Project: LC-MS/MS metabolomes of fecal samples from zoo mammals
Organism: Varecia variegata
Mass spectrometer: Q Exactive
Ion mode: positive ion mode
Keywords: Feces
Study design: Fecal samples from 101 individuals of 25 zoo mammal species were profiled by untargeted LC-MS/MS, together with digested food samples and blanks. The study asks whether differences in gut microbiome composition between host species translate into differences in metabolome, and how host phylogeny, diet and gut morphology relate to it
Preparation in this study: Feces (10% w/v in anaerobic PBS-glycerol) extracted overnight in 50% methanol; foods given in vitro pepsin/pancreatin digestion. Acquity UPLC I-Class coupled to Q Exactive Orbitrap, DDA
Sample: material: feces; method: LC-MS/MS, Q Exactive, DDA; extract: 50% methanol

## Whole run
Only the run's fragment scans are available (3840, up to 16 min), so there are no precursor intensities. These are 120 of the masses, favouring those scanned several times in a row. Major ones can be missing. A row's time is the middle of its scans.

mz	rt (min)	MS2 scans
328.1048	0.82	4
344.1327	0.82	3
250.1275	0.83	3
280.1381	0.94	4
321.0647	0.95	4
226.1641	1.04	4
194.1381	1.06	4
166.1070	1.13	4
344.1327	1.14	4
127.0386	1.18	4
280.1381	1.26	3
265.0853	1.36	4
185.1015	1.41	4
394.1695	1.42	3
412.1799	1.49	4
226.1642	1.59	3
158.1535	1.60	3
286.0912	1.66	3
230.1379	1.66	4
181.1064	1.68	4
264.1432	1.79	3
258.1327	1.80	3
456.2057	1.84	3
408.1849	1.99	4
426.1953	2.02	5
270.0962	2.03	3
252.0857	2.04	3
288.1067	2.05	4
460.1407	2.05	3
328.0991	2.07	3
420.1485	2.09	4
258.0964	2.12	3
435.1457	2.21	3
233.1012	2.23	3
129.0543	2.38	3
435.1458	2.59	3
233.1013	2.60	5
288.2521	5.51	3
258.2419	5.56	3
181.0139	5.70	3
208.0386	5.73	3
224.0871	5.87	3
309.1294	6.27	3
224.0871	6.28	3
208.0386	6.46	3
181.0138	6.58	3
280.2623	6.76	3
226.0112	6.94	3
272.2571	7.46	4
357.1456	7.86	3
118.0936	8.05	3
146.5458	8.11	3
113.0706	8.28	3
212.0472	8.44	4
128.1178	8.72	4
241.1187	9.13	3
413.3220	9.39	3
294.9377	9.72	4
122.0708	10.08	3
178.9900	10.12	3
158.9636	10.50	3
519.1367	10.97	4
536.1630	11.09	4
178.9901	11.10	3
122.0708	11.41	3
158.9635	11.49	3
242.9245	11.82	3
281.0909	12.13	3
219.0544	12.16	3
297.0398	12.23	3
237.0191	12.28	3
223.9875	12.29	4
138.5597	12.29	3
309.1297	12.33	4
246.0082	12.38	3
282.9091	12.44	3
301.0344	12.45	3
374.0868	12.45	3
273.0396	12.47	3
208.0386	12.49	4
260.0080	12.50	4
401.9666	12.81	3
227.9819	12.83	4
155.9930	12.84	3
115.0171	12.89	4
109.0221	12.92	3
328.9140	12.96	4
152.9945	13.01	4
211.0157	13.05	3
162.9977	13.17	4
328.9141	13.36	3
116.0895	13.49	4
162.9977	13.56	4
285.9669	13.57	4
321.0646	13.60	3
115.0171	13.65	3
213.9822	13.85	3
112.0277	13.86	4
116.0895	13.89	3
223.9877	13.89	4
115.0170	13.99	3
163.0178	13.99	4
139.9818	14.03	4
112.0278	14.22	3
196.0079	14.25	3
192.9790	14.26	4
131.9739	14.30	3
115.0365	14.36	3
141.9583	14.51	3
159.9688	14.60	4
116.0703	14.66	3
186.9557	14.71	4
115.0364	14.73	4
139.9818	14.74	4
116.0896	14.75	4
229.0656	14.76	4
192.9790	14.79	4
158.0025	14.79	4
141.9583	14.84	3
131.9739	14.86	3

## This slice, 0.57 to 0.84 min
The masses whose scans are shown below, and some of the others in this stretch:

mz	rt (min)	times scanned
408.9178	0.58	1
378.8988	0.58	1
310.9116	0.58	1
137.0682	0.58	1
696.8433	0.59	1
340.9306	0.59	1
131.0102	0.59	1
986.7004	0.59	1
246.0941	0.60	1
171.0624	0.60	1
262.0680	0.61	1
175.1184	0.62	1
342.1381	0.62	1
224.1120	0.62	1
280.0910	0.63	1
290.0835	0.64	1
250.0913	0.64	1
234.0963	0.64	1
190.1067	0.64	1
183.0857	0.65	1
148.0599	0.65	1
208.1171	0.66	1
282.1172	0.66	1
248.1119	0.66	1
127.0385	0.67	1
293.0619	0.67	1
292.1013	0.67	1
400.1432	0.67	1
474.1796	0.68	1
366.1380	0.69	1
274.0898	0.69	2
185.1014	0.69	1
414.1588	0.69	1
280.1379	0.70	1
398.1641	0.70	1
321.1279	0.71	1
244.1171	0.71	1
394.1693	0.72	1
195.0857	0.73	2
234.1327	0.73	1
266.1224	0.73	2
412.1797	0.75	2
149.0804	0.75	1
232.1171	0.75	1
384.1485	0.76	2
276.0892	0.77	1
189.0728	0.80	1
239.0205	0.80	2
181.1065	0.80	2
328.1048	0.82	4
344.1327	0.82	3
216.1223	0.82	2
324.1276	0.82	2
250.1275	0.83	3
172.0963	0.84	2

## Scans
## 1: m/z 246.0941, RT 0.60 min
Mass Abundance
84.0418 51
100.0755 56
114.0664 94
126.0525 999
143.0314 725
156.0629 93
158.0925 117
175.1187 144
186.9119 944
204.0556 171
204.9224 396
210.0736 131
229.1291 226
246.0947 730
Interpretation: Tentative composition C8H17NNaO6+.

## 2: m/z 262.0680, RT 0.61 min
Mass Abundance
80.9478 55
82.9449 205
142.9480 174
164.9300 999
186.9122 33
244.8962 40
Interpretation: Tentative composition C8H17KNO6+. Another ion of the same compound would help confirm this. Some main peaks are unassigned, so the spectrum may be mixed.

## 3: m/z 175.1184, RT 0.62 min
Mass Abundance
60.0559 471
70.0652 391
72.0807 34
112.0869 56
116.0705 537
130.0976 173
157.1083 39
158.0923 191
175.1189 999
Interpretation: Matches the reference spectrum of Arginine. Formula C6H14N4O2, ion [M+H]+, structure N=C(N)NCCCC(N)C(=O)O.
Peak assignments: 175.1189 precursor | 158.0923 C6H12N3O2+ loss of NH3 | 157.1083 C6H13N4O+ loss of H2O | 130.0976 C5H12N3O+ loss of CH3NO | 116.0705 C5H10NO2+ from *CCCC(N)C(=O)O | 112.0869 C5H10N3+ loss of CH5NO2 | 72.0807 C4H10N+ loss of C2H5N3O2 | 70.0652 C4H8N+ loss of C2H7N3O2

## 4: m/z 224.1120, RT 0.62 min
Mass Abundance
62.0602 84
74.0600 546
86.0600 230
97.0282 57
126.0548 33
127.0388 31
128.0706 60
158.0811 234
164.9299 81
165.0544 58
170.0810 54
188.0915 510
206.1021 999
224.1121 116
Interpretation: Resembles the [M+H]+ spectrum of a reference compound (CC(NC(C=O)C(O)C(O)C(O)CO)C(O)O, m/z 254.1234); the precursor differs by -CH2O. Ion C8H18NO6+, neutral C8H17NO6. The formula is firmer than the structure.
Peak assignments: 224.1121 precursor | 206.1021 C8H16NO5+ loss of H2O | 188.0915 C8H14NO4+ loss of 2 H2O | 170.0810 C8H12NO3+ loss of 3 H2O | 158.0811 C7H12NO3+ | 128.0706 C6H10NO2+ | 127.0388 C6H7O3+ | 126.0548 C6H8NO2+ | 97.0282 C5H5O2+ | 86.0600 C4H8NO+ loss of C4H10O5 | 74.0600 C3H8NO+ loss of C5H10O5 | 62.0602 C2H8NO+ loss of C6H10O5

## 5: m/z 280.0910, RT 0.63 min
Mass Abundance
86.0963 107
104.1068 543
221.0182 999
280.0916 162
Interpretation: Best structure, with high confidence: Glycero-3-phosphocholine, C[N+](C)(C)CCOP(=O)([O-])OCC(O)CO (C8H20NO6P, [M+Na]+). Class: Glycerophospholipids.
Peak assignments: 280.0916 precursor | 221.0182 C5H11NaO6P+ from *CCOP(=O)([O-])OCC(O)CO | 104.1068 C5H14NO+ choline | 86.0963 C5H12N+ loss of C3H8NaO6P
Candidates for C8H20NO6P [M+Na]+, with the chance of each: Glycero-3-phosphocholine, C[N+](C)(C)CCOP(=O)([O-])OCC(O)CO (0.98) | not listed (0.02)

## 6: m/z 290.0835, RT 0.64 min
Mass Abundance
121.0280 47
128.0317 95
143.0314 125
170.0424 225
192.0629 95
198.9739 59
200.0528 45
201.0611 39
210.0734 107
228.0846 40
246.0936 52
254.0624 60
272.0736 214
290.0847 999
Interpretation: Likely formula C9H17NO8 ([M+Na]+, ion C9H17NNaO8+).
Peak assignments: 290.0847 precursor | 272.0736 C9H15NNaO7+ loss of H2O | 228.0846 C8H15NNaO5+ loss of CH2O3 | 210.0734 C8H13NNaO4+ loss of CH4O4 | 201.0611 C5H13O8+ loss of C4H4NNa | 200.0528 C6H11NNaO5+ loss of C3H6O3 | 170.0424 C5H9NNaO4+ loss of C4H8O4 | 143.0314 C4H8NaO4+ loss of C5H9NO4 | 128.0317 C3H7NNaO3+ loss of C6H10O5 | 121.0280 C7H5O2+

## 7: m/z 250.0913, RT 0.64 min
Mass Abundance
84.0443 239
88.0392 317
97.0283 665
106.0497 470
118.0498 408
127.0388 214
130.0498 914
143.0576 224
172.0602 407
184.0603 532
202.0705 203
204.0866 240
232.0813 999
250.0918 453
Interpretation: The ion is C9H16NO7+.
Peak assignments: 250.0918 precursor | 232.0813 C9H14NO6+ loss of H2O | 204.0866 C8H14NO5+ loss of CH2O2 | 202.0705 C8H12NO5+ loss of CH4O2 | 184.0603 C8H10NO4+ | 172.0602 C7H10NO4+ loss of C2H6O3 | 130.0498 C5H8NO3+ loss of C4H8O4 | 127.0388 C6H7O3+ loss of C3H9NO4 | 118.0498 C4H8NO3+ loss of C5H8O4 | 106.0497 C3H8NO3+ loss of C6H8O4 | 97.0283 C5H5O2+ loss of C4H11NO5 | 88.0392 C3H6NO2+ loss of C6H10O5 | 84.0443 C4H6NO+ loss of C5H10O6

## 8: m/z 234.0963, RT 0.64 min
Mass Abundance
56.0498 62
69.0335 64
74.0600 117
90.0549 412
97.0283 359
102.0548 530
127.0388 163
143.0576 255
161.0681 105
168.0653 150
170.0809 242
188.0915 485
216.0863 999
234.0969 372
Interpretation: The ion is C9H16NO6+.
Peak assignments: 234.0969 precursor | 216.0863 C9H14NO5+ loss of H2O | 188.0915 C8H14NO4+ loss of CH2O2 | 170.0809 C8H12NO3+ loss of CH2O2 + H2O | 168.0653 C8H10NO3+ | 127.0388 C6H7O3+ loss of C3H9NO3 | 102.0548 C4H8NO2+ loss of C5H8O4 | 97.0283 C5H5O2+ loss of C4H11NO4 | 90.0549 C3H8NO2+ loss of C6H8O4 | 74.0600 C3H8NO+ loss of C6H8O5 | 69.0335 C4H5O+ loss of C5H11NO5 | 56.0498 C3H6N+ loss of C6H10O6

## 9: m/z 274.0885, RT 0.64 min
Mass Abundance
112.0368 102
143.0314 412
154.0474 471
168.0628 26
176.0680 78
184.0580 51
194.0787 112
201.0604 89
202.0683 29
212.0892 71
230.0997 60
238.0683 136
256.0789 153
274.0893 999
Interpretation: The ion is C9H17NNaO7+.
Peak assignments: 274.0893 precursor | 256.0789 C9H15NNaO6+ loss of H2O | 230.0997 C8H17NNaO5+ loss of CO2 | 212.0892 C8H15NNaO4+ loss of CH2O3 | 202.0683 C6H13NNaO5+ loss of C3H4O2 | 194.0787 C8H13NNaO3+ loss of CH4O4 | 184.0580 C6H11NNaO4+ loss of C3H6O3 | 168.0628 C6H11NNaO3+ loss of C3H6O4 | 154.0474 C5H9NNaO3+ loss of C4H8O4 | 143.0314 C4H8NaO4+ loss of C5H9NO3 | 112.0368 C3H7NNaO2+ loss of C6H10O5

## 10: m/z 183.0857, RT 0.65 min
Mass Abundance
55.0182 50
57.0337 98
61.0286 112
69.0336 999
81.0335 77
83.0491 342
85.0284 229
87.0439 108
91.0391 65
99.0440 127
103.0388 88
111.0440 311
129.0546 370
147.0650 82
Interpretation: [M+H]+ of C6H14O6. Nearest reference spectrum Mannitol, OCC(O)C(O)C(O)C(O)CO; the fit is partial, so an isomer is as likely.
Peak assignments: 147.0650 C6H11O4+ loss of 2 H2O | 129.0546 C6H9O3+ loss of 3 H2O | 111.0440 C6H7O2+ | 103.0388 C4H7O3+ | 99.0440 C5H7O2+ | 91.0391 C3H7O3+ loss of C3H8O3 | 87.0439 C4H7O2+ | 85.0284 C4H5O2+ | 83.0491 C5H7O+ | 81.0335 C5H5O+ | 69.0336 C4H5O+ | 61.0286 C2H5O2+ loss of C4H10O4 | 57.0337 C3H5O+ | 55.0182 C3H3O+

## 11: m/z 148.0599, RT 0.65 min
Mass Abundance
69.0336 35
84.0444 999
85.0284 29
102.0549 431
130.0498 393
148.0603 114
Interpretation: glutamic acid, C5H9NO4, [M+H]+, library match (level 2). SMILES NC(CCC(=O)O)C(=O)O.
Peak assignments: 148.0603 precursor | 130.0498 C5H8NO3+ loss of H2O | 102.0549 C4H8NO2+ loss of CH2O2 | 85.0284 C4H5O2+ loss of CH5NO2 | 84.0444 C4H6NO+ loss of CH2O2 + H2O

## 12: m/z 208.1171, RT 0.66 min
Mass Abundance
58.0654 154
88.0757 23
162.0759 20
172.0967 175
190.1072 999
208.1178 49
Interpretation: Likely formula C8H17NO5 ([M+H]+, ion C8H18NO5+). Class: Organooxygen compounds.
Peak assignments: 208.1178 precursor | 190.1072 C8H16NO4+ loss of H2O | 172.0967 C8H14NO3+ loss of 2 H2O | 58.0654 C3H8N+ loss of C5H10O5

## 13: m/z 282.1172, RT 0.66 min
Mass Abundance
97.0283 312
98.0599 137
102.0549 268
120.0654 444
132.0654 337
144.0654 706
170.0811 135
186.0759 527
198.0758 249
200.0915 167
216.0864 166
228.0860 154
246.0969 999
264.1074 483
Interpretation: Likely formula C10H19NO8 ([M+H]+, ion C10H20NO8+).
Peak assignments: 264.1074 C10H18NO7+ loss of H2O | 246.0969 C10H16NO6+ loss of 2 H2O | 228.0860 C10H14NO5+ loss of 3 H2O | 216.0864 C9H14NO5+ | 200.0915 C9H14NO4+ | 198.0758 C9H12NO4+ | 186.0759 C8H12NO4+ | 170.0811 C8H12NO3+ | 144.0654 C6H10NO3+ loss of C4H10O5 | 132.0654 C5H10NO3+ loss of C5H10O5 | 120.0654 C4H10NO3+ loss of C6H10O5 | 102.0549 C4H8NO2+ loss of C6H12O6 | 98.0599 C5H8NO+ loss of C5H12O7 | 97.0283 C5H5O2+
Candidates for C10H19NO8 [M+H]+, with the chance of each: CC(O)C(NCC1(O)OCC(O)C(O)C1O)C(=O)O (0.09) | CC(O)C(NCC(=O)C(O)C(O)C(O)CO)C(=O)O (0.06) | CC(O)C(NC(C=O)C(O)C(O)C(O)CO)C(=O)O (in silico) (0.06) | N-(1-Deoxy-1-fructosyl)threonine, CC(O)C(NCC1(O)OC(CO)C(O)C1O)C(=O)O (0.04) | not listed (0.75)

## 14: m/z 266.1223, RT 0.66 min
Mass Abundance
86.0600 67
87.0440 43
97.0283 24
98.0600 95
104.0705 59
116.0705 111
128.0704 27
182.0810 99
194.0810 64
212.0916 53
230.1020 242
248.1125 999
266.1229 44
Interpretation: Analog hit: a known compound | O=CC(NCC(O)CO)C(O)C(O)C(O)CO | [M+H]+ | delta +12.0000 | +C. So [M+H]+ of C10H19NO7. The formula is firmer than the structure.
Peak assignments: 266.1229 precursor | 248.1125 C10H18NO6+ loss of H2O | 230.1020 C10H16NO5+ loss of 2 H2O | 212.0916 C10H14NO4+ loss of 3 H2O | 194.0810 C10H12NO3+ | 182.0810 C9H12NO3+ | 128.0704 C6H10NO2+ loss of C4H10O5 | 116.0705 C5H10NO2+ loss of C5H10O5 | 104.0705 C4H10NO2+ loss of C6H10O5 | 98.0600 C5H8NO+ loss of C5H12O6 | 97.0283 C5H5O2+ | 86.0600 C4H8NO+ loss of C6H12O6

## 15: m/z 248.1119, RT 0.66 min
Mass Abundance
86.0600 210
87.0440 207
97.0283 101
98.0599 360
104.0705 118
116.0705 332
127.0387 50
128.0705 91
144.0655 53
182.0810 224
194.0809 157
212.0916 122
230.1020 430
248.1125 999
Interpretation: Elutes with scan 14, and the two masses fit one molecule, C10H19NO7, as [M+H]+ there and [M+H-H2O]+ here. That would make the ion C10H18NO6+.
Peak assignments: 248.1125 precursor | 230.1020 C10H16NO5+ loss of H2O | 212.0916 C10H14NO4+ loss of 2 H2O | 194.0809 C10H12NO3+ loss of 3 H2O | 182.0810 C9H12NO3+ | 144.0655 C6H10NO3+ loss of C4H8O3 | 128.0705 C6H10NO2+ loss of C4H8O4 | 127.0387 C6H7O3+ loss of C4H11NO3 | 116.0705 C5H10NO2+ loss of C5H8O4 | 104.0705 C4H10NO2+ loss of C6H8O4 | 98.0599 C5H8NO+ loss of C5H10O5 | 97.0283 C5H5O2+ loss of C5H13NO4 | 87.0440 C4H7O2+ loss of C6H11NO4 | 86.0600 C4H8NO+ loss of C6H10O5

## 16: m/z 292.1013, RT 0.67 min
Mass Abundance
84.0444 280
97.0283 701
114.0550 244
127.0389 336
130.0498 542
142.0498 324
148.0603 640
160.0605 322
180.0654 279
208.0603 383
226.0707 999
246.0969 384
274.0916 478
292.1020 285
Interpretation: The ion is C11H18NO8+.
Peak assignments: 292.1020 precursor | 274.0916 C11H16NO7+ loss of H2O | 246.0969 C10H16NO6+ loss of CH2O2 | 226.0707 C10H12NO5+ | 208.0603 C10H10NO4+ | 180.0654 C9H10NO3+ | 160.0605 C6H10NO4+ loss of C5H8O4 | 148.0603 C5H10NO4+ loss of C6H8O4 | 142.0498 C6H8NO3+ loss of C5H10O5 | 130.0498 C5H8NO3+ loss of C6H10O5 | 127.0389 C6H7O3+ loss of C5H11NO5 | 114.0550 C5H8NO2+ loss of C6H10O6 | 97.0283 C5H5O2+ loss of C6H13NO6 | 84.0444 C4H6NO+

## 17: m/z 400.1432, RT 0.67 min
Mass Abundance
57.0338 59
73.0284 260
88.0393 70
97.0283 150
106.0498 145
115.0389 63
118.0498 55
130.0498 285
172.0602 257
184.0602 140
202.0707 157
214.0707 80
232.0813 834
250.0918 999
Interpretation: Likely formula C14H25NO12 ([M+H]+, ion C14H26NO12+).
Peak assignments: 250.0918 C9H16NO7+ loss of C5H10O5 | 232.0813 C9H14NO6+ loss of C5H12O6 | 214.0707 C9H12NO5+ | 202.0707 C8H12NO5+ loss of C6H14O7 | 184.0602 C8H10NO4+ | 172.0602 C7H10NO4+ | 130.0498 C5H8NO3+ | 118.0498 C4H8NO3+ | 115.0389 C5H7O3+ | 106.0498 C3H8NO3+ | 97.0283 C5H5O2+ | 88.0393 C3H6NO2+ | 73.0284 C3H5O2+ | 57.0338 C3H5O+

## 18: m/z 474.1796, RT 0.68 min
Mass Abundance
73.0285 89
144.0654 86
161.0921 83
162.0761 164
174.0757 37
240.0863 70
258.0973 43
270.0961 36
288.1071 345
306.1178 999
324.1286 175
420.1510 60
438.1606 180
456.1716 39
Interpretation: Tentative composition C17H32NO14+.
Peak assignments: 438.1606 C17H28NO12+ loss of 2 H2O | 420.1510 C17H26NO11+ loss of 3 H2O | 324.1286 C12H22NO9+ loss of C5H10O5 | 306.1178 C12H20NO8+ loss of C5H12O6 | 258.0973 C11H16NO6+ | 240.0863 C11H14NO5+ | 162.0761 C6H12NO4+ | 144.0654 C6H10NO3+ | 73.0285 C3H5O2+

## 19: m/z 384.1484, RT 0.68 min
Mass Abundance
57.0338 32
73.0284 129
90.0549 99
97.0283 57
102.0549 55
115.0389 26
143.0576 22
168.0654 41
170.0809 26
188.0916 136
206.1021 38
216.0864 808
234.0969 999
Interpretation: Likely formula C14H25NO11 ([M+H]+, ion C14H26NO11+). Class: Organooxygen compounds.
Peak assignments: 234.0969 C9H16NO6+ loss of C5H10O5 | 216.0864 C9H14NO5+ loss of C5H12O6 | 188.0916 C8H14NO4+ loss of C6H12O7 | 168.0654 C8H10NO3+ | 102.0549 C4H8NO2+ | 97.0283 C5H5O2+ | 90.0549 C3H8NO2+ | 73.0284 C3H5O2+

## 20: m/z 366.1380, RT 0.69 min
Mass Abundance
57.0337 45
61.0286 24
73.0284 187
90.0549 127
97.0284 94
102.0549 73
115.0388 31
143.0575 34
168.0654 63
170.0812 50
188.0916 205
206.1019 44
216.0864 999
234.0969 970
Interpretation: Comes out with scan 19, and together they fit one molecule, C14H25NO11, as [M+H]+ there and [M+H-H2O]+ here. That would make the ion C14H24NO10+.
Peak assignments: 234.0969 C9H16NO6+ loss of C5H8O4 | 216.0864 C9H14NO5+ loss of C5H10O5 | 206.1019 C8H16NO5+ loss of C6H8O5 | 188.0916 C8H14NO4+ loss of C6H10O6 | 170.0812 C8H12NO3+ loss of C6H12O7 | 168.0654 C8H10NO3+ loss of C6H14O7 | 102.0549 C4H8NO2+ | 97.0284 C5H5O2+ | 90.0549 C3H8NO2+ | 73.0284 C3H5O2+ | 57.0337 C3H5O+

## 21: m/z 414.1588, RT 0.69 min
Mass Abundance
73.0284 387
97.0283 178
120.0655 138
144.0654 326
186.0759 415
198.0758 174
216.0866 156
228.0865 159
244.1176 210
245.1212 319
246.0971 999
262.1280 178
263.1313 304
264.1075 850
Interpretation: Tentative composition C15H28NO12+.
Peak assignments: 264.1075 C10H18NO7+ loss of C5H10O5 | 262.1280 C11H20NO6+ loss of C4H8O6 | 246.0971 C10H16NO6+ loss of C5H12O6 | 244.1176 C11H18NO5+ loss of C4H10O7 | 216.0866 C9H14NO5+ loss of C6H14O7 | 198.0758 C9H12NO4+ | 186.0759 C8H12NO4+ | 144.0654 C6H10NO3+ | 120.0655 C4H10NO3+ | 97.0283 C5H5O2+ | 73.0284 C3H5O2+

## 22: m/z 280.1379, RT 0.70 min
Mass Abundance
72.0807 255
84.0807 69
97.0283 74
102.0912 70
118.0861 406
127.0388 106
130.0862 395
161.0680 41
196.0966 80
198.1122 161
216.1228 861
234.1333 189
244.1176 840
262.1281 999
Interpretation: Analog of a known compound (CC(C)(C)C(N)C(=O)OCC(=O)C(O)C(O)C(O)CO); mass difference -14.0157, -CH2. That gives C11H21NO7 ([M+H]+). Reads as one CH2 fewer (demethylated form or lower homolog). Treat the relationship as a lead only.
Peak assignments: 262.1281 C11H20NO6+ loss of H2O | 244.1176 C11H18NO5+ loss of 2 H2O | 234.1333 C10H20NO5+ loss of CH2O2 | 216.1228 C10H18NO4+ loss of CH2O2 + H2O | 198.1122 C10H16NO3+ | 196.0966 C10H14NO3+ | 130.0862 C6H12NO2+ loss of C5H10O5 | 118.0861 C5H12NO2+ loss of C6H10O5 | 102.0912 C5H12NO+ loss of C6H10O6 | 97.0283 C5H5O2+ | 84.0807 C5H10N+ loss of C6H12O7 | 72.0807 C4H10N+

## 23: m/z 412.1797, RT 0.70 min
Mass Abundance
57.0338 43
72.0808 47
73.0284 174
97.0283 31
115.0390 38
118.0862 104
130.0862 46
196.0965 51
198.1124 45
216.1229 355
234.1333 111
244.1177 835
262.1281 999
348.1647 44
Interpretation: The ion is C16H30NO11+. Class: Carboxylic acids and derivatives.
Peak assignments: 348.1647 C15H26NO8+ loss of CH2O2 + H2O | 262.1281 C11H20NO6+ loss of C5H10O5 | 244.1177 C11H18NO5+ loss of C5H12O6 | 234.1333 C10H20NO5+ loss of C6H10O6 | 216.1229 C10H18NO4+ loss of C6H12O7 | 198.1124 C10H16NO3+ | 196.0965 C10H14NO3+ | 130.0862 C6H12NO2+ | 118.0862 C5H12NO2+ | 73.0284 C3H5O2+ | 72.0808 C4H10N+ | 57.0338 C3H5O+

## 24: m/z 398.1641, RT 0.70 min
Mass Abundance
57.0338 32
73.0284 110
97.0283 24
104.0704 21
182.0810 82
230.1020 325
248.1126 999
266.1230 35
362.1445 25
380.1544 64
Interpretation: Likely formula C15H27NO11 ([M+H]+, ion C15H28NO11+).
Peak assignments: 380.1544 C15H26NO10+ loss of H2O | 248.1126 C10H18NO6+ loss of C5H10O5 | 230.1020 C10H16NO5+ loss of C5H12O6 | 182.0810 C9H12NO3+ | 73.0284 C3H5O2+

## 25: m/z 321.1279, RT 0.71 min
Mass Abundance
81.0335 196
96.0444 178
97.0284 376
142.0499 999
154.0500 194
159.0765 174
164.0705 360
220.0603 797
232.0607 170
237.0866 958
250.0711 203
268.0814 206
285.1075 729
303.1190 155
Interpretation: Likely formula C12H20N2O8 ([M+H]+, ion C12H21N2O8+).
Peak assignments: 303.1190 C12H19N2O7+ loss of H2O | 285.1075 C12H17N2O6+ loss of 2 H2O | 268.0814 C12H14NO6+ loss of 2 H2O + NH3 | 250.0711 C12H12NO5+ | 237.0866 C11H13N2O4+ | 232.0607 C12H10NO4+ | 220.0603 C11H10NO4+ | 164.0705 C9H10NO2+ | 159.0765 C6H11N2O3+ loss of C6H10O5 | 154.0500 C7H8NO3+ loss of C5H13NO5 | 142.0499 C6H8NO3+ loss of C6H13NO5 | 97.0284 C5H5O2+ | 96.0444 C5H6NO+ | 81.0335 C5H5O+
Candidates for C12H20N2O8 [M+H]+, with the chance of each: C=C(CC(NCC(=O)C(O)C(O)C(O)CO)C(=O)O)C(N)=O (in silico) (0.14) | not listed (0.86)

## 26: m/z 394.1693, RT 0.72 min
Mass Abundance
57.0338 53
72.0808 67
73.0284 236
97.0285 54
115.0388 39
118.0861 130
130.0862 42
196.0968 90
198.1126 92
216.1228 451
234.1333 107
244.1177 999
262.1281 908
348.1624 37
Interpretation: The ion is C16H28NO10+.
Peak assignments: 262.1281 C11H20NO6+ loss of C5H8O4 | 244.1177 C11H18NO5+ loss of C5H10O5 | 234.1333 C10H20NO5+ loss of C6H8O5 | 216.1228 C10H18NO4+ loss of C6H10O6 | 198.1126 C10H16NO3+ loss of C6H12O7 | 196.0968 C10H14NO3+ loss of C6H14O7 | 130.0862 C6H12NO2+ | 118.0861 C5H12NO2+ | 97.0285 C5H5O2+ | 73.0284 C3H5O2+ | 72.0808 C4H10N+ | 57.0338 C3H5O+

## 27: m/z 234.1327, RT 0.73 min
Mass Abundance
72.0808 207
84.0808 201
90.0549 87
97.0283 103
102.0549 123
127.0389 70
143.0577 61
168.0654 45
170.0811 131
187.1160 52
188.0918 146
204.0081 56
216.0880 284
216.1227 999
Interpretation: The ion is C10H20NO5+.
Peak assignments: 216.1227 C10H18NO4+ loss of H2O | 188.0918 C8H14NO4+ loss of C2H6O | 170.0811 C8H12NO3+ | 168.0654 C8H10NO3+ | 127.0389 C6H7O3+ | 102.0549 C4H8NO2+ loss of C6H12O3 | 97.0283 C5H5O2+ | 90.0549 C3H8NO2+ loss of C7H12O3 | 84.0808 C5H10N+ loss of C5H10O5 | 72.0808 C4H10N+ loss of C6H10O5

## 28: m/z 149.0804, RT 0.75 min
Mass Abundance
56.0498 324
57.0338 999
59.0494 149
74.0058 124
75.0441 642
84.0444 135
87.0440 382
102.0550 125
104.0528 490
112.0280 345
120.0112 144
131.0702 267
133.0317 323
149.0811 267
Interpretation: The ion is C6H13O4+.
Peak assignments: 149.0811 precursor | 131.0702 C6H11O3+ loss of H2O | 87.0440 C4H7O2+ loss of C2H6O2 | 75.0441 C3H7O2+ loss of C3H6O2 | 59.0494 C3H7O+ loss of C3H6O3 | 57.0338 C3H5O+ loss of C3H8O3

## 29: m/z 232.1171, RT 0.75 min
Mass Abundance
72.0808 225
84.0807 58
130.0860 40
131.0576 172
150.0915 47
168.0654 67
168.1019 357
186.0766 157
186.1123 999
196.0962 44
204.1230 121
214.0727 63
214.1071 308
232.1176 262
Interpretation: The ion is C10H18NO5+.
Peak assignments: 232.1176 precursor | 214.1071 C10H16NO4+ loss of H2O | 204.1230 C9H18NO4+ loss of CO | 196.0962 C10H14NO3+ loss of 2 H2O | 186.1123 C9H16NO3+ loss of CH2O2 | 186.0766 C8H12NO4+ loss of C2H6O | 168.1019 C9H14NO2+ loss of CH2O2 + H2O | 168.0654 C8H10NO3+ | 150.0915 C9H12NO+ | 130.0860 C6H12NO2+ loss of C4H6O3 | 84.0807 C5H10N+ loss of C5H8O5 | 72.0808 C4H10N+ loss of C6H8O5

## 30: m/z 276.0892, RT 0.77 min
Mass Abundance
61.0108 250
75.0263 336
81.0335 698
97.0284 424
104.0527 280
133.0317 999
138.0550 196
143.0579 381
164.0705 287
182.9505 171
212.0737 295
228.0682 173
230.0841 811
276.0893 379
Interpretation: The ion is C11H18NO5S+.
Peak assignments: 276.0893 precursor | 230.0841 C10H16NO3S+ loss of CH2O2 | 228.0682 C10H14NO3S+ loss of CH4O2 | 212.0737 C10H14NO2S+ loss of CH2O2 + H2O | 164.0705 C9H10NO2+ | 138.0550 C7H8NO2+ loss of C4H10O3S | 133.0317 C5H9O2S+ loss of C6H9NO3 | 104.0527 C4H10NS+ loss of C7H8O5 | 97.0284 C5H5O2+ loss of C6H13NO3S | 81.0335 C5H5O+ loss of C6H13NO4S | 75.0263 C3H7S+ | 61.0108 C2H5S+

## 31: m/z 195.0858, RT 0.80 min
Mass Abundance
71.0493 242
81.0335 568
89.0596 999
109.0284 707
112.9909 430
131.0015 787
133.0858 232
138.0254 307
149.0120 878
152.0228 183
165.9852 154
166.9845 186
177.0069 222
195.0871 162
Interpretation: [M+H]+ of C7H14O6; probably Quebrachitol, COC1C(O)C(O)C(O)C(O)C1O or a near isomer. Some main peaks are unassigned, so the spectrum may be mixed.

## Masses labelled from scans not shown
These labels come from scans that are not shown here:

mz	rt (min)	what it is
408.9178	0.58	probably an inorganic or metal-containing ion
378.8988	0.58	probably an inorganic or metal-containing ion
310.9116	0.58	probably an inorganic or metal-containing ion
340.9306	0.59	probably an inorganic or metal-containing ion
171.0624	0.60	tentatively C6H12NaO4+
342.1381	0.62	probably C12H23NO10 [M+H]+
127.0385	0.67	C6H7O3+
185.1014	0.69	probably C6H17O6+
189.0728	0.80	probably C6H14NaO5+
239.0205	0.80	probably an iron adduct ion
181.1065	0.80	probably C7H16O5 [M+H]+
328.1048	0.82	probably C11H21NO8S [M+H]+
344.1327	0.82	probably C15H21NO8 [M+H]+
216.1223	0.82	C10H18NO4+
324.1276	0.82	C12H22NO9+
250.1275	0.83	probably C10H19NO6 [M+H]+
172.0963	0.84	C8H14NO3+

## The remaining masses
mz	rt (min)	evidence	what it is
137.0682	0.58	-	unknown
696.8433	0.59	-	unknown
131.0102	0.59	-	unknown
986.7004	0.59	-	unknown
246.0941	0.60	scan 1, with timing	probably [M+Na]+ of the molecule that gives 224.1120 (C8H17NO6)
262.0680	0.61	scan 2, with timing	probably [M+K]+ of the molecule that gives 224.1120 (C8H17NO6)
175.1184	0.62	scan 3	putatively Arginine, C6H14N4O2 [M+H]+
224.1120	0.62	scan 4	probably C8H17NO6 [M+H]+
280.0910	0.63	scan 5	Glycero-3-phosphocholine, C8H20NO6P [M+Na]+
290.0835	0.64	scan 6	probably C9H17NO8 [M+Na]+
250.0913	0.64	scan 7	C9H16NO7+
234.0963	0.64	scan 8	C9H16NO6+
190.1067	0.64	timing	probably [M+H-H2O]+ of the molecule that gives 208.1171 (C8H17NO5)
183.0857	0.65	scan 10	tentatively Mannitol or an isomer, C6H14O6 [M+H]+
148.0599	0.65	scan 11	putatively glutamic acid, C5H9NO4 [M+H]+
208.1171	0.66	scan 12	probably C8H17NO5 [M+H]+
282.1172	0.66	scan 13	probably C10H19NO8 [M+H]+
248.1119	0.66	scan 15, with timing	probably [M+H-H2O]+ of the molecule that gives 266.1224 (C10H19NO7)
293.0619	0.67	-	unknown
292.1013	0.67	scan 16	C11H18NO8+
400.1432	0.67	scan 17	probably C14H25NO12 [M+H]+
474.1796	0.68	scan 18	tentatively C17H32NO14+
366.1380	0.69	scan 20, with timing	probably [M+H-H2O]+ of the molecule that gives 384.1485 (C14H25NO11)
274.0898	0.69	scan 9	C9H17NNaO7+
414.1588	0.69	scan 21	tentatively C15H28NO12+
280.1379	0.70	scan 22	probably C11H21NO7 [M+H]+
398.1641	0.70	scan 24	probably C15H27NO11 [M+H]+
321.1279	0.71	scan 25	probably C12H20N2O8 [M+H]+
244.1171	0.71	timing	probably [M+H-2H2O]+ of the molecule that gives 280.1379 (C11H21NO7)
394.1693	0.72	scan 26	C16H28NO10+
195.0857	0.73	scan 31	likely Quebrachitol or an isomer, C7H14O6 [M+H]+ (the spectrum may be mixed)
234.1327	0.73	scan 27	C10H20NO5+
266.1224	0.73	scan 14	probably C10H19NO7 [M+H]+
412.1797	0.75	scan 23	C16H30NO11+
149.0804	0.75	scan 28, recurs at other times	C6H13O4+ (perhaps background, or a peak's tail)
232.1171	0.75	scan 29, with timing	probably [M+H-H2O]+ of the molecule that gives 250.1275 (C10H19NO6)
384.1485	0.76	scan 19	probably C14H25NO11 [M+H]+
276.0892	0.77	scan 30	C11H18NO5S+

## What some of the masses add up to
- At 0.62 min, 3 masses probably come from one molecule, C8H17NO6: 224.1120 [M+H]+, 246.0941 [M+Na]+ and 262.0680 [M+K]+.
- At 0.66 min, 2 masses probably come from one molecule, C8H17NO5: 208.1171 [M+H]+ and 190.1067 [M+H-H2O]+.
- At 0.70 min, 2 masses probably come from one molecule, C11H21NO7: 280.1379 [M+H]+ and 244.1171 [M+H-2H2O]+.
- At 0.73 min, 2 masses probably come from one molecule, C10H19NO7: 266.1224 [M+H]+ and 248.1119 [M+H-H2O]+.
- At 0.76 min, 2 masses probably come from one molecule, C14H25NO11: 384.1485 [M+H]+ and 366.1380 [M+H-H2O]+.
- At 0.83 min, 2 masses probably come from one molecule, C10H19NO6: 250.1275 [M+H]+ and 232.1171 [M+H-H2O]+.